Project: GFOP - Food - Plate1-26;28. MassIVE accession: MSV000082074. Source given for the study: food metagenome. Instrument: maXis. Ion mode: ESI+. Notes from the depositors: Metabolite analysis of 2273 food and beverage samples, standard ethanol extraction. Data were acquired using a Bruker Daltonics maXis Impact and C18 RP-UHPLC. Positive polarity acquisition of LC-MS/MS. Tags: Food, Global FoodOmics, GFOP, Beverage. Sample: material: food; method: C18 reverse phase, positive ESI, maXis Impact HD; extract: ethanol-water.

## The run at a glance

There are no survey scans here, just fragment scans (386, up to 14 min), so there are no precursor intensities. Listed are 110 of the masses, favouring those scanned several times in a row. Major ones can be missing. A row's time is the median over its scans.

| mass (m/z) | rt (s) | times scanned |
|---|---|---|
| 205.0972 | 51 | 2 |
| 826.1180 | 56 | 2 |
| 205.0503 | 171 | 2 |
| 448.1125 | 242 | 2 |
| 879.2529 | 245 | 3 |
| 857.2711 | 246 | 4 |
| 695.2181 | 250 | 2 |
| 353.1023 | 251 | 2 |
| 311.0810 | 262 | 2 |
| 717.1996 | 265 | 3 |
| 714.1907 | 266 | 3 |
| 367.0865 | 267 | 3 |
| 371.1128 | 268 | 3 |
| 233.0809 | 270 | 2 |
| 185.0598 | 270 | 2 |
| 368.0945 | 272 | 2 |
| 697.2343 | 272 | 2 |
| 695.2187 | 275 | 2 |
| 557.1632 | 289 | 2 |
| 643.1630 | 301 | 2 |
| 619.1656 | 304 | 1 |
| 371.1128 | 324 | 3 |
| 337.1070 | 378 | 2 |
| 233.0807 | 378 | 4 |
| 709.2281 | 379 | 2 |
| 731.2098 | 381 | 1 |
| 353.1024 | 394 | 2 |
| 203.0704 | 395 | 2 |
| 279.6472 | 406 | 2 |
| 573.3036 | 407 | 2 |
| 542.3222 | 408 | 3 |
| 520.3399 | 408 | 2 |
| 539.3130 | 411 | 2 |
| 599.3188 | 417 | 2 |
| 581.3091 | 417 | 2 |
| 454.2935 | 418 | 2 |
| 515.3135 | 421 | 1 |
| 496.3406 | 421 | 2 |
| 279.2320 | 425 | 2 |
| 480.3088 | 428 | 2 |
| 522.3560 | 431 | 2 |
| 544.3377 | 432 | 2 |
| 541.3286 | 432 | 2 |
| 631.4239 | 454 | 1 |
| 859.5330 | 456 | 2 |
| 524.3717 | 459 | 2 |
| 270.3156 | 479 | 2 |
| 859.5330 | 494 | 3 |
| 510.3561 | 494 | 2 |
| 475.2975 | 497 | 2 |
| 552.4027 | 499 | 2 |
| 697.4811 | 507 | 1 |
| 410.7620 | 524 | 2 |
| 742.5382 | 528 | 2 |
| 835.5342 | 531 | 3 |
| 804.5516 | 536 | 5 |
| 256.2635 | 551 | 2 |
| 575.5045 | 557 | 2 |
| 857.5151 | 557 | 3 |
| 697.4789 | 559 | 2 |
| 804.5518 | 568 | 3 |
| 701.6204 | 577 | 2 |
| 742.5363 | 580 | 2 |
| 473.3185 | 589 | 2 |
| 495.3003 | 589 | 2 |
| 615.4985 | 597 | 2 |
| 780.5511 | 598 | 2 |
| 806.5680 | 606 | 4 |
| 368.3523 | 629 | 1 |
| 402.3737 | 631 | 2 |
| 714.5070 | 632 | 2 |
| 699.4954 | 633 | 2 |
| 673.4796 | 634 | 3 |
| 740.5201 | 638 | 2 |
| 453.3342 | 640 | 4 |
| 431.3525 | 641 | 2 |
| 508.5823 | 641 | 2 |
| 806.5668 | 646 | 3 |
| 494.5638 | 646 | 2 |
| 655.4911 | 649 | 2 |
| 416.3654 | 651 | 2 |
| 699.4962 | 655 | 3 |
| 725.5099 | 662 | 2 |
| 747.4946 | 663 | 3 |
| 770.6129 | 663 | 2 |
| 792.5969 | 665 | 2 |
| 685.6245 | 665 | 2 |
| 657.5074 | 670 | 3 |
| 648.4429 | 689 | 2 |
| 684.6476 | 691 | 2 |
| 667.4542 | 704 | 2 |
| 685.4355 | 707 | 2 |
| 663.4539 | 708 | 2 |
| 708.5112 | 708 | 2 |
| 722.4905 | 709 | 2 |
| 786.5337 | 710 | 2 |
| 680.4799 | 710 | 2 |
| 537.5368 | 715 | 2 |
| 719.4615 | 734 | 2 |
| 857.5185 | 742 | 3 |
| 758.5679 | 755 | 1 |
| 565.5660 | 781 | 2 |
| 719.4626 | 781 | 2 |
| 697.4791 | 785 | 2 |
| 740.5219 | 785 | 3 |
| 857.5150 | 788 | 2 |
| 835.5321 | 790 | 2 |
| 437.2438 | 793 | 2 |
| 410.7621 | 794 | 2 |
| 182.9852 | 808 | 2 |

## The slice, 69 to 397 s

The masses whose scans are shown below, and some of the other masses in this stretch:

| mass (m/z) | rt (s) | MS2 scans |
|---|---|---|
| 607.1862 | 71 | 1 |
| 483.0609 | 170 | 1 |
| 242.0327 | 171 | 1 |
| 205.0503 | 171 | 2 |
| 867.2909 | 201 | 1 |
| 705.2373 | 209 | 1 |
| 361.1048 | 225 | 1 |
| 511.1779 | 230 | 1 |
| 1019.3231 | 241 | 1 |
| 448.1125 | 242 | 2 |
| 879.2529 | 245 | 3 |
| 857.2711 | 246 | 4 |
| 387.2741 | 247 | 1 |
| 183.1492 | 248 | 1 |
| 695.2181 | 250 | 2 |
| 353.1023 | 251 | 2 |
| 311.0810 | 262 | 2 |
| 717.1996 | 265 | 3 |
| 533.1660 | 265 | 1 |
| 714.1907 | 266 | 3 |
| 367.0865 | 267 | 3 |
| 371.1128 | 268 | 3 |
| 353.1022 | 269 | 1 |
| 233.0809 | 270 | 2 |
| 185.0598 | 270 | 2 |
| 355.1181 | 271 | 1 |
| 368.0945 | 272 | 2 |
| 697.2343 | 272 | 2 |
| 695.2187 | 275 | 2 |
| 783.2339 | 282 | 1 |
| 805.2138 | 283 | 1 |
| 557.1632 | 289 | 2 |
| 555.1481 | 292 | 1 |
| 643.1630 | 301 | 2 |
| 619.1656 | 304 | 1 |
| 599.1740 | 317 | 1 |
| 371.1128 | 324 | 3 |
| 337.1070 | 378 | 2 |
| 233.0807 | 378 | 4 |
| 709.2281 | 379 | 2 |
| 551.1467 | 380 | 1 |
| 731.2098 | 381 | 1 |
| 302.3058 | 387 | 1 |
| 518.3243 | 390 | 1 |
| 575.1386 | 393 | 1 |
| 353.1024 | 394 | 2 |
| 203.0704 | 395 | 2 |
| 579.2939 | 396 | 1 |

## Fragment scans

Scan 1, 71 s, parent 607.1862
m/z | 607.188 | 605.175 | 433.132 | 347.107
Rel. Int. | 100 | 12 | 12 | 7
Ion formula probably C23H36NaO17+. A better scan would help confirm this.

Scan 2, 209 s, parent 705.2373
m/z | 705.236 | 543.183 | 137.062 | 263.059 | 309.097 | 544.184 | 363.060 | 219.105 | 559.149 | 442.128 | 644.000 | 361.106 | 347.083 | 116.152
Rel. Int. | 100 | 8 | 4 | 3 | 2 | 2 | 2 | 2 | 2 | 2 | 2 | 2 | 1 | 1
Composition C32H42NaO16+; not identified further.

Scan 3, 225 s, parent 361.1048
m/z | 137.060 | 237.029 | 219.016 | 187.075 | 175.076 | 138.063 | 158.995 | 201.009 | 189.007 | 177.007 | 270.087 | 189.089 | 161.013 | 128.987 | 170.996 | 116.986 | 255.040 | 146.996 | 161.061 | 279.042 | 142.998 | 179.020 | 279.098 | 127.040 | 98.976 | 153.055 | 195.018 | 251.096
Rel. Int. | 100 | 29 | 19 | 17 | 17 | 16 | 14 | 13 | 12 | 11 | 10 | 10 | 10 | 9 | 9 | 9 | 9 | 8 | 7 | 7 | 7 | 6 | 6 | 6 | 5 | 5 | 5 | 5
Low-mass fragments fit 153.055 C8H9O3+, 142.998 C5H3O5+, 127.040 C6H7O3+.

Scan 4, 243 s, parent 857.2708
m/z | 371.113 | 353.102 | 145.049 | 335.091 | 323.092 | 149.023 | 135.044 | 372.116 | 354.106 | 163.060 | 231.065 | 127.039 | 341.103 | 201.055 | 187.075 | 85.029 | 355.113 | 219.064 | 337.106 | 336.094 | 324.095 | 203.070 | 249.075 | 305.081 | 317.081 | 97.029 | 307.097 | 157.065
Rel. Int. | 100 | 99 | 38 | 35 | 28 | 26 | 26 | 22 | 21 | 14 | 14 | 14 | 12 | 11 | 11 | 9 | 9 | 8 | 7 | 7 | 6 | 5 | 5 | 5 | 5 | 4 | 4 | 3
Tentatively O=C(c1ccc2c(c1)OCO2)C1COC(c2ccc3c(c2)OCO3)C1COC1OC(CO)C(OC2OC(CO)C(OC3OC(CO)C(O)C(O)C3O)C(O)C2O)C(O)C1O or a related isomer (C38H48O22, [M+H]+). Estimated probability 0.52.
Peak assignments: 85.029: C4H5O2+ | 97.029: C5H5O2+ | 127.039: C6H7O3+ | 135.044: C8H7O2+ | 145.049: C6H9O4+ | 149.023: C8H5O3+ | 163.060: C6H11O5+ | 187.075: C12H11O2+ | 201.055: C12H9O3+ | 203.070: C12H11O3+ | 231.065: C13H11O4+ | 249.075: C13H13O5+ | 305.081: C19H13O4+ | 307.097: C19H15O4+ | 317.081: C20H13O4+ | 323.092: C19H15O5+ | 335.091: C20H15O5+ | 337.106: C20H17O5+ | 341.103: C19H17O6+ | 353.102: C20H17O6+ | 355.113: C27H15O+ | 371.113: C20H19O7+

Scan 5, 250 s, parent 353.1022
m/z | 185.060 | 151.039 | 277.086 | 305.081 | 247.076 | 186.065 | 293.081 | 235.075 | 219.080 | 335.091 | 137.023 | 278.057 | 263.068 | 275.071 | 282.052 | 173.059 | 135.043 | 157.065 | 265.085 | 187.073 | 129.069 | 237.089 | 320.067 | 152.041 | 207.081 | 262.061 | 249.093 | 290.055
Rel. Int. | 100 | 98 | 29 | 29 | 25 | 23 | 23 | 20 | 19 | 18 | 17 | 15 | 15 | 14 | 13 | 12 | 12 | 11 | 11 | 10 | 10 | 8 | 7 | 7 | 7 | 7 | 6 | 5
Composition C20H17O6+; not identified further. Estimated probability 1.00.
Peak assignments: 137.023: C7H5O3+ | 151.039: C8H7O3+ | 157.065: C11H9O+ | 173.059: C11H9O2+ | 185.060: C12H9O2+ | 207.081: C15H11O+ | 219.080: C16H11O+ | 235.075: C16H11O2+ | 247.076: C17H11O2+ | 275.071: C18H11O3+ | 277.086: C18H13O3+ | 278.057: C17H10O4+• | 282.052: C16H10O5+• | 293.081: C18H13O4+ | 305.081: C19H13O4+ | 335.091: C20H15O5+

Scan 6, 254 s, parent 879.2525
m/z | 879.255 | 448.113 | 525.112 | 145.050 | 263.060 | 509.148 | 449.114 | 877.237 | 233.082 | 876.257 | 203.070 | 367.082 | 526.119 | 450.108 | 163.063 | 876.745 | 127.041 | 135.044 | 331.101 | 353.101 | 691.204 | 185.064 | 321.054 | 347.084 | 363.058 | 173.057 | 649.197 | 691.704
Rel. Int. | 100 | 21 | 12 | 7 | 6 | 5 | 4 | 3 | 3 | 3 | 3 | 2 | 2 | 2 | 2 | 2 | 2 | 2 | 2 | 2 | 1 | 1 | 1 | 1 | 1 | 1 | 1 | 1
Comes out with scan 4, and together they fit one molecule, C38H48O22, as [M+H]+ there and [M+Na]+ here. Going by this scan only: Tentatively OCC1OC(OCC2OC(Oc3cc4c(cc3C3OCC5C(c6ccc7c(c6)OCO7)OCC35)OCO4)C(OC3OC(CO)C(O)C(O)C3O)C(O)C2O)C(O)C(O)C1O or a related isomer (C38H48O22, [M+Na]+). Estimated probability 0.52.
Chance of each structure for C38H48O22 [M+Na]+: 11% OCC1OC(OCC2OC(Oc3cc4c(cc3C3OCC5C(c6ccc7c(c6)OCO7)OCC35)OCO4)C(OC3OC(CO)C(O)C(O)C3O)C(O)C2O)C(O)C(O)C1O | 7% OCC1OC(OC2C(CO)OC(OC3C(CO)OC(Oc4cc5c(cc4C4OCC6C(c7ccc8c(c7)OCO8)OCC46)OCO5)C(O)C3O)C(O)C2O)C(O)C(O)C1O | 6% OCC1OC(OCC2OC(Oc3cc4c(cc3C3OCC5C(c6ccc7c(c6)OCO7)OCC35)OCO4)C(O)C(OC3OC(CO)C(O)C(O)C3O)C2O)C(O)C(O)C1O | 5% OCC1OC(OCC2OC(OCC3OC(Oc4cc5c(cc4C4OCC6C(c7ccc8c(c7)OCO8)OCC46)OCO5)C(O)C(O)C3O)C(O)C(O)C2O)C(O)C(O)C1O | 3% OCC1OC(OCC2OC(Oc3cc(C4OCC5C(c6ccc7c(c6)OCO7)OCC45)cc4c3OCO4)C(OC3OC(CO)C(O)C(O)C3O)C(O)C2O)C(O)C(O)C1O | 68% none of these
Peak assignments: 135.044: C8H7O2+ | 145.050: C6H9O4+ | 173.057: C9H10NaO2+ | 203.070: C12H11O3+ | 263.060: C6H15O11+ | 331.101: C12H20NaO9+ | 353.101: C20H17O6+ | 367.082: C20H15O7+ | 448.113: C23H21NaO8+• | 509.148: C18H30NaO15+ | 879.255: C38H48NaO22+ (precursor)

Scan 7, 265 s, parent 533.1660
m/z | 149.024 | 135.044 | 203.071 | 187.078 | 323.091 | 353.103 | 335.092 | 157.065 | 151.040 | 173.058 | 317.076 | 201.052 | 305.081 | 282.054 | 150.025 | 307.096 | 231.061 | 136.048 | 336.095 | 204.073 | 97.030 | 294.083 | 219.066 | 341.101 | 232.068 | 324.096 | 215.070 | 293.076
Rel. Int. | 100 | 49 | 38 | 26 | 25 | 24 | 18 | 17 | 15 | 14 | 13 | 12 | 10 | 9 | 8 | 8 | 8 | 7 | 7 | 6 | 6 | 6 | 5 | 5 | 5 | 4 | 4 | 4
Tentatively OCC1OC(OC2OC(c3ccc4c(c3)OCO4)C3COC(c4ccc5c(c4)OCO5)C23)C(O)C(O)C1O or a related isomer (C26H28O12, [M+H]+). Estimated probability 0.50.
Chance of each structure for C26H28O12 [M+H]+: 24% OCC1OC(OC2OC(c3ccc4c(c3)OCO4)C3COC(c4ccc5c(c4)OCO5)C23)C(O)C(O)C1O | 5% Sesaminol glucoside, OCC1OC(Oc2cc3c(cc2C2OCC4C(c5ccc6c(c5)OCO6)OCC24)OCO3)C(O)C(O)C1O | 71% none of these
Peak assignments: 135.044: C8H7O2+ | 149.024: C8H5O3+ | 151.040: C8H7O3+ | 157.065: C11H9O+ | 203.071: C12H11O3+ | 215.070: C13H11O3+ | 219.066: C12H11O4+ | 305.081: C19H13O4+ | 307.096: C19H15O4+ | 323.091: C19H15O5+ | 335.092: C20H15O5+ | 341.101: C19H17O6+ | 353.103: C20H17O6+

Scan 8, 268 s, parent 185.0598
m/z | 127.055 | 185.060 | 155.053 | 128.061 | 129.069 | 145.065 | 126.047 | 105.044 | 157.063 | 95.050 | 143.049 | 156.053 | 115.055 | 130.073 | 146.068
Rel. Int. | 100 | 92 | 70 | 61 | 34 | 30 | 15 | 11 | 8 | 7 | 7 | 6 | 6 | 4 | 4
Composition C12H9O2+; not identified further. May be an in-source fragment. Estimated probability 0.97.
Peak assignments: 115.055: C9H7+ | 126.047: C10H6+• | 127.055: C10H7+ | 129.069: C10H9+ | 143.049: C10H7O+ | 185.060: C12H9O2+ (precursor)

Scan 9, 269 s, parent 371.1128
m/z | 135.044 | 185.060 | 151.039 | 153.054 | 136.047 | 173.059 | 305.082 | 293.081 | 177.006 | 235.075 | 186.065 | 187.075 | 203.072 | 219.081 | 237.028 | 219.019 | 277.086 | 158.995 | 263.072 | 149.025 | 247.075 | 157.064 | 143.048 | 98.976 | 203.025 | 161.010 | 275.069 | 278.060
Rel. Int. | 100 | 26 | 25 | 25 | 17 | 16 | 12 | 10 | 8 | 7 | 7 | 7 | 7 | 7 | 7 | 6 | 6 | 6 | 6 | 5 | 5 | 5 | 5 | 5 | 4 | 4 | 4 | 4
C20H19O7+; most likely C20H18O7 as [M+H]+. No structure assigned. Estimated probability 0.95.
Peak assignments: 135.044: C8H7O2+ | 151.039: C8H7O3+ | 153.054: C8H9O3+ | 185.060: C12H9O2+ | 187.075: C12H11O2+ | 219.081: C16H11O+ | 235.075: C16H11O2+ | 247.075: C17H11O2+ | 277.086: C18H13O3+ | 293.081: C18H13O4+ | 305.082: C19H13O4+

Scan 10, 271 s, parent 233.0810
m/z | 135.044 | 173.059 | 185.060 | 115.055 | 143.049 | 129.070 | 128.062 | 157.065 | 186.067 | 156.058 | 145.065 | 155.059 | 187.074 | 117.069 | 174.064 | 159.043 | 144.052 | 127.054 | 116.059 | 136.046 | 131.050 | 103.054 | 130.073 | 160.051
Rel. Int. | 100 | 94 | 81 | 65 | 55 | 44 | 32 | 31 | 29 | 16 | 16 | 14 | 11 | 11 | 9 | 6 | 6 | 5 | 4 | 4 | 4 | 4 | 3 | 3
Composition C13H13O4+; not identified further. Estimated probability 1.00. Likely class: Benzodioxoles.
Peak assignments: 115.055: C9H7+ | 117.069: C9H9+ | 127.054: C10H7+ | 128.062: C10H8+• | 129.070: C10H9+ | 135.044: C8H7O2+ | 143.049: C10H7O+ | 145.065: C10H9O+ | 156.058: C11H8O+• | 157.065: C11H9O+ | 159.043: C10H7O2+ | 173.059: C11H9O2+ | 185.060: C12H9O2+ | 186.067: C12H10O2+•

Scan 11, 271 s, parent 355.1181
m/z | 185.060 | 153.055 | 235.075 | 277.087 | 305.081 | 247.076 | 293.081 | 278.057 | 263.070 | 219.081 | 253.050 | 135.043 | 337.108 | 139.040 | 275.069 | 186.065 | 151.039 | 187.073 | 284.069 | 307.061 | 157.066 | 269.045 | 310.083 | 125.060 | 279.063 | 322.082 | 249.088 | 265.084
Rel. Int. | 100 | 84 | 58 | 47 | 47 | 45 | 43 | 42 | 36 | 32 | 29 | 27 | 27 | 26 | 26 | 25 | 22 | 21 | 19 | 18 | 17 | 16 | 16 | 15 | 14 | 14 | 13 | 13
Composition C20H19O6+; not identified further. Estimated probability 0.99.
Peak assignments: 125.060: C7H9O2+ | 139.040: C7H7O3+ | 151.039: C8H7O3+ | 153.055: C8H9O3+ | 157.066: C11H9O+ | 185.060: C12H9O2+ | 219.081: C16H11O+ | 235.075: C16H11O2+ | 247.076: C17H11O2+ | 253.050: C15H9O4+ | 263.070: C17H11O3+ | 269.045: C15H9O5+ | 277.087: C18H13O3+ | 278.057: C17H10O4+• | 284.069: C16H12O5+• | 293.081: C18H13O4+ | 305.081: C19H13O4+ | 307.061: C18H11O5+ | 310.083: C18H14O5+• | 337.108: C20H17O5+

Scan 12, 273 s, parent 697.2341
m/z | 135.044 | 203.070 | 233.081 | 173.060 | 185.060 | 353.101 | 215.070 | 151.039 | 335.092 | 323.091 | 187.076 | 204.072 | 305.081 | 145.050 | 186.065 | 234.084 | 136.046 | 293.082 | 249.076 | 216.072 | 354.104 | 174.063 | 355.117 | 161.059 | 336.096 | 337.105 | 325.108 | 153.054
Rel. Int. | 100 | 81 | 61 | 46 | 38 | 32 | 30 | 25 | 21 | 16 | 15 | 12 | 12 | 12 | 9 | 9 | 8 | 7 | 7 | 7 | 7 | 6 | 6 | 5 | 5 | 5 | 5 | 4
Composition C32H41O17+; not identified further. Estimated probability 0.98.
Peak assignments: 135.044: C8H7O2+ | 145.050: C6H9O4+ | 151.039: C8H7O3+ | 153.054: C8H9O3+ | 161.059: C10H9O2+ | 173.060: C11H9O2+ | 185.060: C12H9O2+ | 187.076: C12H11O2+ | 203.070: C12H11O3+ | 215.070: C13H11O3+ | 233.081: C13H13O4+ | 249.076: C13H13O5+ | 305.081: C19H13O4+ | 323.091: C19H15O5+ | 325.108: C19H17O5+ | 335.092: C20H15O5+ | 353.101: C20H17O6+ | 355.117: C20H19O6+

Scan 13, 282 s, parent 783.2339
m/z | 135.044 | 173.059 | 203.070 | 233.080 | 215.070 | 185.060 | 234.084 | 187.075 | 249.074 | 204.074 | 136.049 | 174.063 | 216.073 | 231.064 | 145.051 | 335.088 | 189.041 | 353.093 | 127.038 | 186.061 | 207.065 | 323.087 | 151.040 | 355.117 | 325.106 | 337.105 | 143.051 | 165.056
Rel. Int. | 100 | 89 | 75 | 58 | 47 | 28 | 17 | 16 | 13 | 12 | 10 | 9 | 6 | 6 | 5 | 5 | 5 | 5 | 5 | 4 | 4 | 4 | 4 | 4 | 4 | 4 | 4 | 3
Ion formula probably C35H43O20+. Estimated probability 0.79.
Peak assignments: 135.044: C8H7O2+ | 151.040: C8H7O3+ | 173.059: C11H9O2+ | 185.060: C12H9O2+ | 187.075: C12H11O2+ | 203.070: C12H11O3+ | 207.065: C11H11O4+ | 215.070: C13H11O3+ | 233.080: C13H13O4+ | 353.093: C9H21O14+ | 355.117: C20H19O6+

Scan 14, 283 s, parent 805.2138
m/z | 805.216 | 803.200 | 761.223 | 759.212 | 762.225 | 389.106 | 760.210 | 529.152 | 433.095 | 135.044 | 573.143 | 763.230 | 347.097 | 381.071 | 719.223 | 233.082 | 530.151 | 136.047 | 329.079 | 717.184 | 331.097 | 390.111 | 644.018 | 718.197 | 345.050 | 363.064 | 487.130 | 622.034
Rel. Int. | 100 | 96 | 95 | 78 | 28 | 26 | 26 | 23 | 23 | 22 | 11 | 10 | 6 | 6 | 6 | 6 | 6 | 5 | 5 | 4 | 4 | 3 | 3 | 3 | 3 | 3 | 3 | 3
Ion formula probably C35H42NaO20+. Another ion of the same compound would help confirm this.

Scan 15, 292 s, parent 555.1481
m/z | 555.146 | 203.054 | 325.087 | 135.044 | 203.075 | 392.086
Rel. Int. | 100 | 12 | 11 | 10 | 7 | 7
Ion formula probably C26H28NaO12+. Estimated probability 0.72.
Chance of each structure for C26H28O12 [M+Na]+: 23% OCC1OC(OC2OC(c3ccc4c(c3)OCO4)C3COC(c4ccc5c(c4)OCO5)C23)C(O)C(O)C1O | 77% none of these
Peak assignments: 135.044: C8H7O2+ | 203.054: C6H12NaO6+ | 392.086: C20H17NaO7+• | 555.146: C26H28NaO12+ (precursor)

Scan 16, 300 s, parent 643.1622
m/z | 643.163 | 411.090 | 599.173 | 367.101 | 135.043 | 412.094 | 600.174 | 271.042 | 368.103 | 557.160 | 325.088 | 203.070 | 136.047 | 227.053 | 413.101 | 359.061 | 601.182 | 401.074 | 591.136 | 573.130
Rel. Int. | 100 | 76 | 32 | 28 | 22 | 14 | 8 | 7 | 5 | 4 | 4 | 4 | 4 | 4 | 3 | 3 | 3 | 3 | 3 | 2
C29H32NaO15+; most likely C29H32O15 as [M+Na]+. No structure assigned. Estimated probability 0.94.
Chance of each structure for C29H32O15 [M+Na]+: 15% COc1cc(OC2OCC3C(c4ccc5c(c4)OCO5)OCC23)ccc1OC1OC(COC(=O)CC(=O)O)C(O)C(O)C1O (in silico) | 85% none of these
Peak assignments: 135.043: C8H7O2+ | 203.070: C12H11O3+ | 227.053: C8H12NaO6+ | 271.042: C9H12NaO8+ | 411.090: C16H20NaO11+ | 599.173: C28H32NaO13+ | 643.163: C29H32NaO15+ (precursor)

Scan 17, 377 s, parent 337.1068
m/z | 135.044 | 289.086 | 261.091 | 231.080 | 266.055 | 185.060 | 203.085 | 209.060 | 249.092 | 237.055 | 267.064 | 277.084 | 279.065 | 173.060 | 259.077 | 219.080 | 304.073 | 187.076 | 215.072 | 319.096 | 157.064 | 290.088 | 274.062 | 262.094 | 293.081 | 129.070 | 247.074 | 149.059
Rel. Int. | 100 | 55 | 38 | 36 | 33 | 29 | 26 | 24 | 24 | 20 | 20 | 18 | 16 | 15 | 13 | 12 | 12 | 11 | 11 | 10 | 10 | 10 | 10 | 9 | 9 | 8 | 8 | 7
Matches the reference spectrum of Sesamin. Formula C20H18O6, ion [M+H-H2O]+, structure c1cc2c(cc1C1OCC3C(c4ccc5c(c4)OCO5)OCC13)OCO2. Belongs to Lignans, neolignans and related compounds / Furanoid lignans.
Peak assignments: 129.070: C10H9+ | 135.044: C8H7O2+ | 149.059: C9H9O2+ | 157.064: C11H9O+ | 173.060: C11H9O2+ | 185.060: C12H9O2+ | 187.076: C12H11O2+ | 203.085: C16H11+ | 209.060: C14H9O2+ | 219.080: C16H11O+ | 231.080: C17H11O+ | 237.055: C15H9O3+ | 261.091: C18H13O2+ | 267.064: C16H11O4+ | 279.065: C17H11O4+ | 289.086: C19H13O3+ | 293.081: C18H13O4+ | 304.073: C19H12O4+• | 319.096: C20H15O4+

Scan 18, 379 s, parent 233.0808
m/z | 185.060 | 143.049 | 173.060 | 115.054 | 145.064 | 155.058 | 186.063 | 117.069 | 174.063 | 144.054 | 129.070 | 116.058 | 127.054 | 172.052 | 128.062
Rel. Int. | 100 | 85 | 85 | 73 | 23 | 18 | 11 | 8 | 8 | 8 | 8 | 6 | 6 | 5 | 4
Composition C13H13O4+; not identified further. Estimated probability 0.99.
Peak assignments: 115.054: C9H7+ | 117.069: C9H9+ | 127.054: C10H7+ | 129.070: C10H9+ | 143.049: C10H7O+ | 145.064: C10H9O+ | 173.060: C11H9O2+ | 185.060: C12H9O2+

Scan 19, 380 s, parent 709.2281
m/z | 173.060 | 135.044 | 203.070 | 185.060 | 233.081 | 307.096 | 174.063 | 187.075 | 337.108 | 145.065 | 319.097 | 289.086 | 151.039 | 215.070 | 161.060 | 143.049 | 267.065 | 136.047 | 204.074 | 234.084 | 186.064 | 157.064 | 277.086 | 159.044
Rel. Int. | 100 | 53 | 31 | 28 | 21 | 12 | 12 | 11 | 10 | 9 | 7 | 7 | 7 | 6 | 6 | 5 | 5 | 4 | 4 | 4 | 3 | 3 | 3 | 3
Appears at about the same time as scan 17, and together they fit one molecule, C20H18O6, as [M+H-H2O]+ there and [2M+H]+ here. So this ion is probably C40H37O12+.
Peak assignments: 135.044: C8H7O2+ | 143.049: C10H7O+ | 145.065: C10H9O+ | 151.039: C8H7O3+ | 161.060: C10H9O2+ | 173.060: C11H9O2+ | 185.060: C12H9O2+ | 187.075: C12H11O2+ | 203.070: C12H11O3+ | 215.070: C13H11O3+ | 233.081: C13H13O4+ | 267.065: C16H11O4+ | 289.086: C19H13O3+ | 307.096: C19H15O4+ | 319.097: C20H15O4+ | 337.108: C20H17O5+

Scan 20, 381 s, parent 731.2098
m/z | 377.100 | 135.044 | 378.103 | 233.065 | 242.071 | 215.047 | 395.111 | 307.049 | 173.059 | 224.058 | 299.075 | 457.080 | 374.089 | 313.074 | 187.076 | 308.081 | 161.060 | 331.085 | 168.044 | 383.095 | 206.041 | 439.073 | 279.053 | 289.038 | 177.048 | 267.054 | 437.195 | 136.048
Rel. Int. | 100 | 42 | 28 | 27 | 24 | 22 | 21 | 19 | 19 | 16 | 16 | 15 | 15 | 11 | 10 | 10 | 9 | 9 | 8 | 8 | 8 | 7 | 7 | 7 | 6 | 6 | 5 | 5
Elutes with scan 17, and the two masses fit one molecule, C20H18O6, as [M+H-H2O]+ there and [2M+Na]+ here. So this ion is probably C40H36NaO12+.
Peak assignments: 135.044: C8H7O2+ | 161.060: C10H9O2+ | 173.059: C11H9O2+ | 215.047: C14H8NaO+ | 233.065: C9H13O7+ | 242.071: C16H11NaO+• | 299.075: C11H16NaO8+ | 313.074: C8H18NaO11+ | 377.100: C20H18NaO6+ | 383.095: C15H20NaO10+ | 395.111: C20H20NaO7+

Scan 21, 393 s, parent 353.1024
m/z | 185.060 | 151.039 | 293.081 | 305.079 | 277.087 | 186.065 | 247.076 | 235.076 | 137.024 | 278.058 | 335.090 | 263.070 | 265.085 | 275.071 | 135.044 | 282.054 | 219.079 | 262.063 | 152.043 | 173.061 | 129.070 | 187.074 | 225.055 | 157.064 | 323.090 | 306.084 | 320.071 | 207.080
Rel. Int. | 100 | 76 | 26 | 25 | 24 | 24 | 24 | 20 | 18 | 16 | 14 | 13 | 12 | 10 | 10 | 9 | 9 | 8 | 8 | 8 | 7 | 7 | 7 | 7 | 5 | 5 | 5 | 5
Composition C20H17O6+; not identified further. Estimated probability 1.00.
Peak assignments: 129.070: C10H9+ | 135.044: C8H7O2+ | 137.024: C7H5O3+ | 151.039: C8H7O3+ | 157.064: C11H9O+ | 185.060: C12H9O2+ | 207.080: C15H11O+ | 225.055: C14H9O3+ | 235.076: C16H11O2+ | 247.076: C17H11O2+ | 263.070: C17H11O3+ | 265.085: C17H13O3+ | 275.071: C18H11O3+ | 277.087: C18H13O3+ | 278.058: C17H10O4+• | 293.081: C18H13O4+ | 335.090: C20H15O5+

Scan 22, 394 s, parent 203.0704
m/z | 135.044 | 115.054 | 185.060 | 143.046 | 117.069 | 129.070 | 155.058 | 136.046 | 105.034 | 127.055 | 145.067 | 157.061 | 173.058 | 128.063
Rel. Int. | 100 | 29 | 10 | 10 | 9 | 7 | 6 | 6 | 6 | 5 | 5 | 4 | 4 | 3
C12H11O3+; most likely C12H10O3 as [M+H]+. No structure assigned. Estimated probability 0.78.
Peak assignments: 105.034: C7H5O+ | 115.054: C9H7+ | 117.069: C9H9+ | 127.055: C10H7+ | 129.070: C10H9+ | 135.044: C8H7O2+ | 185.060: C12H9O2+

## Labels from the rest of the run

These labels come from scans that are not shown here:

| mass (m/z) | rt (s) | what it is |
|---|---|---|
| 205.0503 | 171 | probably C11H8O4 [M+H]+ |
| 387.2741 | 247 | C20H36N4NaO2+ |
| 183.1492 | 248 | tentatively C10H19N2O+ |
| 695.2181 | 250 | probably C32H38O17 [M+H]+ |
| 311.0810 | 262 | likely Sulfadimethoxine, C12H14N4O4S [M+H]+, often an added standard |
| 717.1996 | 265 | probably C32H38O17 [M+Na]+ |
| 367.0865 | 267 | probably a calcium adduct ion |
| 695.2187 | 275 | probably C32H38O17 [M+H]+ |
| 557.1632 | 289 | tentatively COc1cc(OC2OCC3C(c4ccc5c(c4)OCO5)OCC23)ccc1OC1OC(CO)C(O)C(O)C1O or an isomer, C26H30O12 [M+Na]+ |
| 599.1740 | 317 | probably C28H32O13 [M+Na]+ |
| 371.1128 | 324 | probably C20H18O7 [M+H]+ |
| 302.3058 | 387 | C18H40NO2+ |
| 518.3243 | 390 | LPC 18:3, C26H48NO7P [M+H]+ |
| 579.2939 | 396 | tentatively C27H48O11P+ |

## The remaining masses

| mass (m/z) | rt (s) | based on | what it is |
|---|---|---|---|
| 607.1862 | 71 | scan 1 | tentatively C23H36NaO17+ |
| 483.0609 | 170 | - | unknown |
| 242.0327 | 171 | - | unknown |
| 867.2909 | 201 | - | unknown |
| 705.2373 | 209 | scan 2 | probably C32H42NaO16+ |
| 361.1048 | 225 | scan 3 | unknown |
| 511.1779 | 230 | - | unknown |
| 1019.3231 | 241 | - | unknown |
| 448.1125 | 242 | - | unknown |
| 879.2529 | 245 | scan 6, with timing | tentatively OCC1OC(OCC2OC(Oc3cc4c(cc3C3OCC5C(c6ccc7c(c6)OCO7)OCC35)OCO4)C(OC3OC(CO)C(O)C(O)C3O)C(O)C2O)C(O)C(O)C1O or an isomer, C38H48O22 [M+Na]+, though it may just be [M+Na]+ of the molecule that gives 857.2711 (C38H48O22) |
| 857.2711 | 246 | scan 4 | tentatively O=C(c1ccc2c(c1)OCO2)C1COC(c2ccc3c(c2)OCO3)C1COC1OC(CO)C(OC2OC(CO)C(OC3OC(CO)C(O)C(O)C3O)C(O)C2O)C(O)C1O or an isomer, C38H48O22 [M+H]+ |
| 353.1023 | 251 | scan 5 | C20H17O6+ |
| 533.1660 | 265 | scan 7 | tentatively OCC1OC(OC2OC(c3ccc4c(c3)OCO4)C3COC(c4ccc5c(c4)OCO5)C23)C(O)C(O)C1O or an isomer, C26H28O12 [M+H]+ |
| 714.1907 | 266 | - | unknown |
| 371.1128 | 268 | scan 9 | probably C20H18O7 [M+H]+ |
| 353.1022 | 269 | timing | probably [M+H-H2O]+ of the molecule that gives 371.1128 (C20H18O7) |
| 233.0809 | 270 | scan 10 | C13H13O4+ |
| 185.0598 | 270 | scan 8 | probably C12H9O2+ |
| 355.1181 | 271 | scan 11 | C20H19O6+ |
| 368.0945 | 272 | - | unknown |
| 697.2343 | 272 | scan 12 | C32H41O17+ |
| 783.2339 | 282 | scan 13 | tentatively C35H43O20+ |
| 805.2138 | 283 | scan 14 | tentatively C35H42NaO20+ |
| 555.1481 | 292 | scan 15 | tentatively C26H28NaO12+ |
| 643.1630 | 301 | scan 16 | probably C29H32O15 [M+Na]+ |
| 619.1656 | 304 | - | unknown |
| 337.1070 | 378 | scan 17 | putatively Sesamin, C20H18O6 [M+H-H2O]+ |
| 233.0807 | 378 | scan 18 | C13H13O4+ |
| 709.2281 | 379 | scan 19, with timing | probably [2M+H]+ of the molecule that gives 337.1070 (putatively Sesamin) |
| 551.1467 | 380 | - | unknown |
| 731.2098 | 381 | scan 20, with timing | probably [2M+Na]+ of the molecule that gives 337.1070 (putatively Sesamin) |
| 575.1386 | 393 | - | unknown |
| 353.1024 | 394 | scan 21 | C20H17O6+ |
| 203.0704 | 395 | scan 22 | probably C12H10O3 [M+H]+ |

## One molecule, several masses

- At 268 s, 2 masses probably come from one molecule, C20H18O7: 371.1128 [M+H]+ and 353.1022 [M+H-H2O]+.
- At 378 s, 3 masses probably come from one molecule, putatively Sesamin (C20H18O6): 337.1070 [M+H-H2O]+, 709.2281 [2M+H]+ and 731.2098 [2M+Na]+.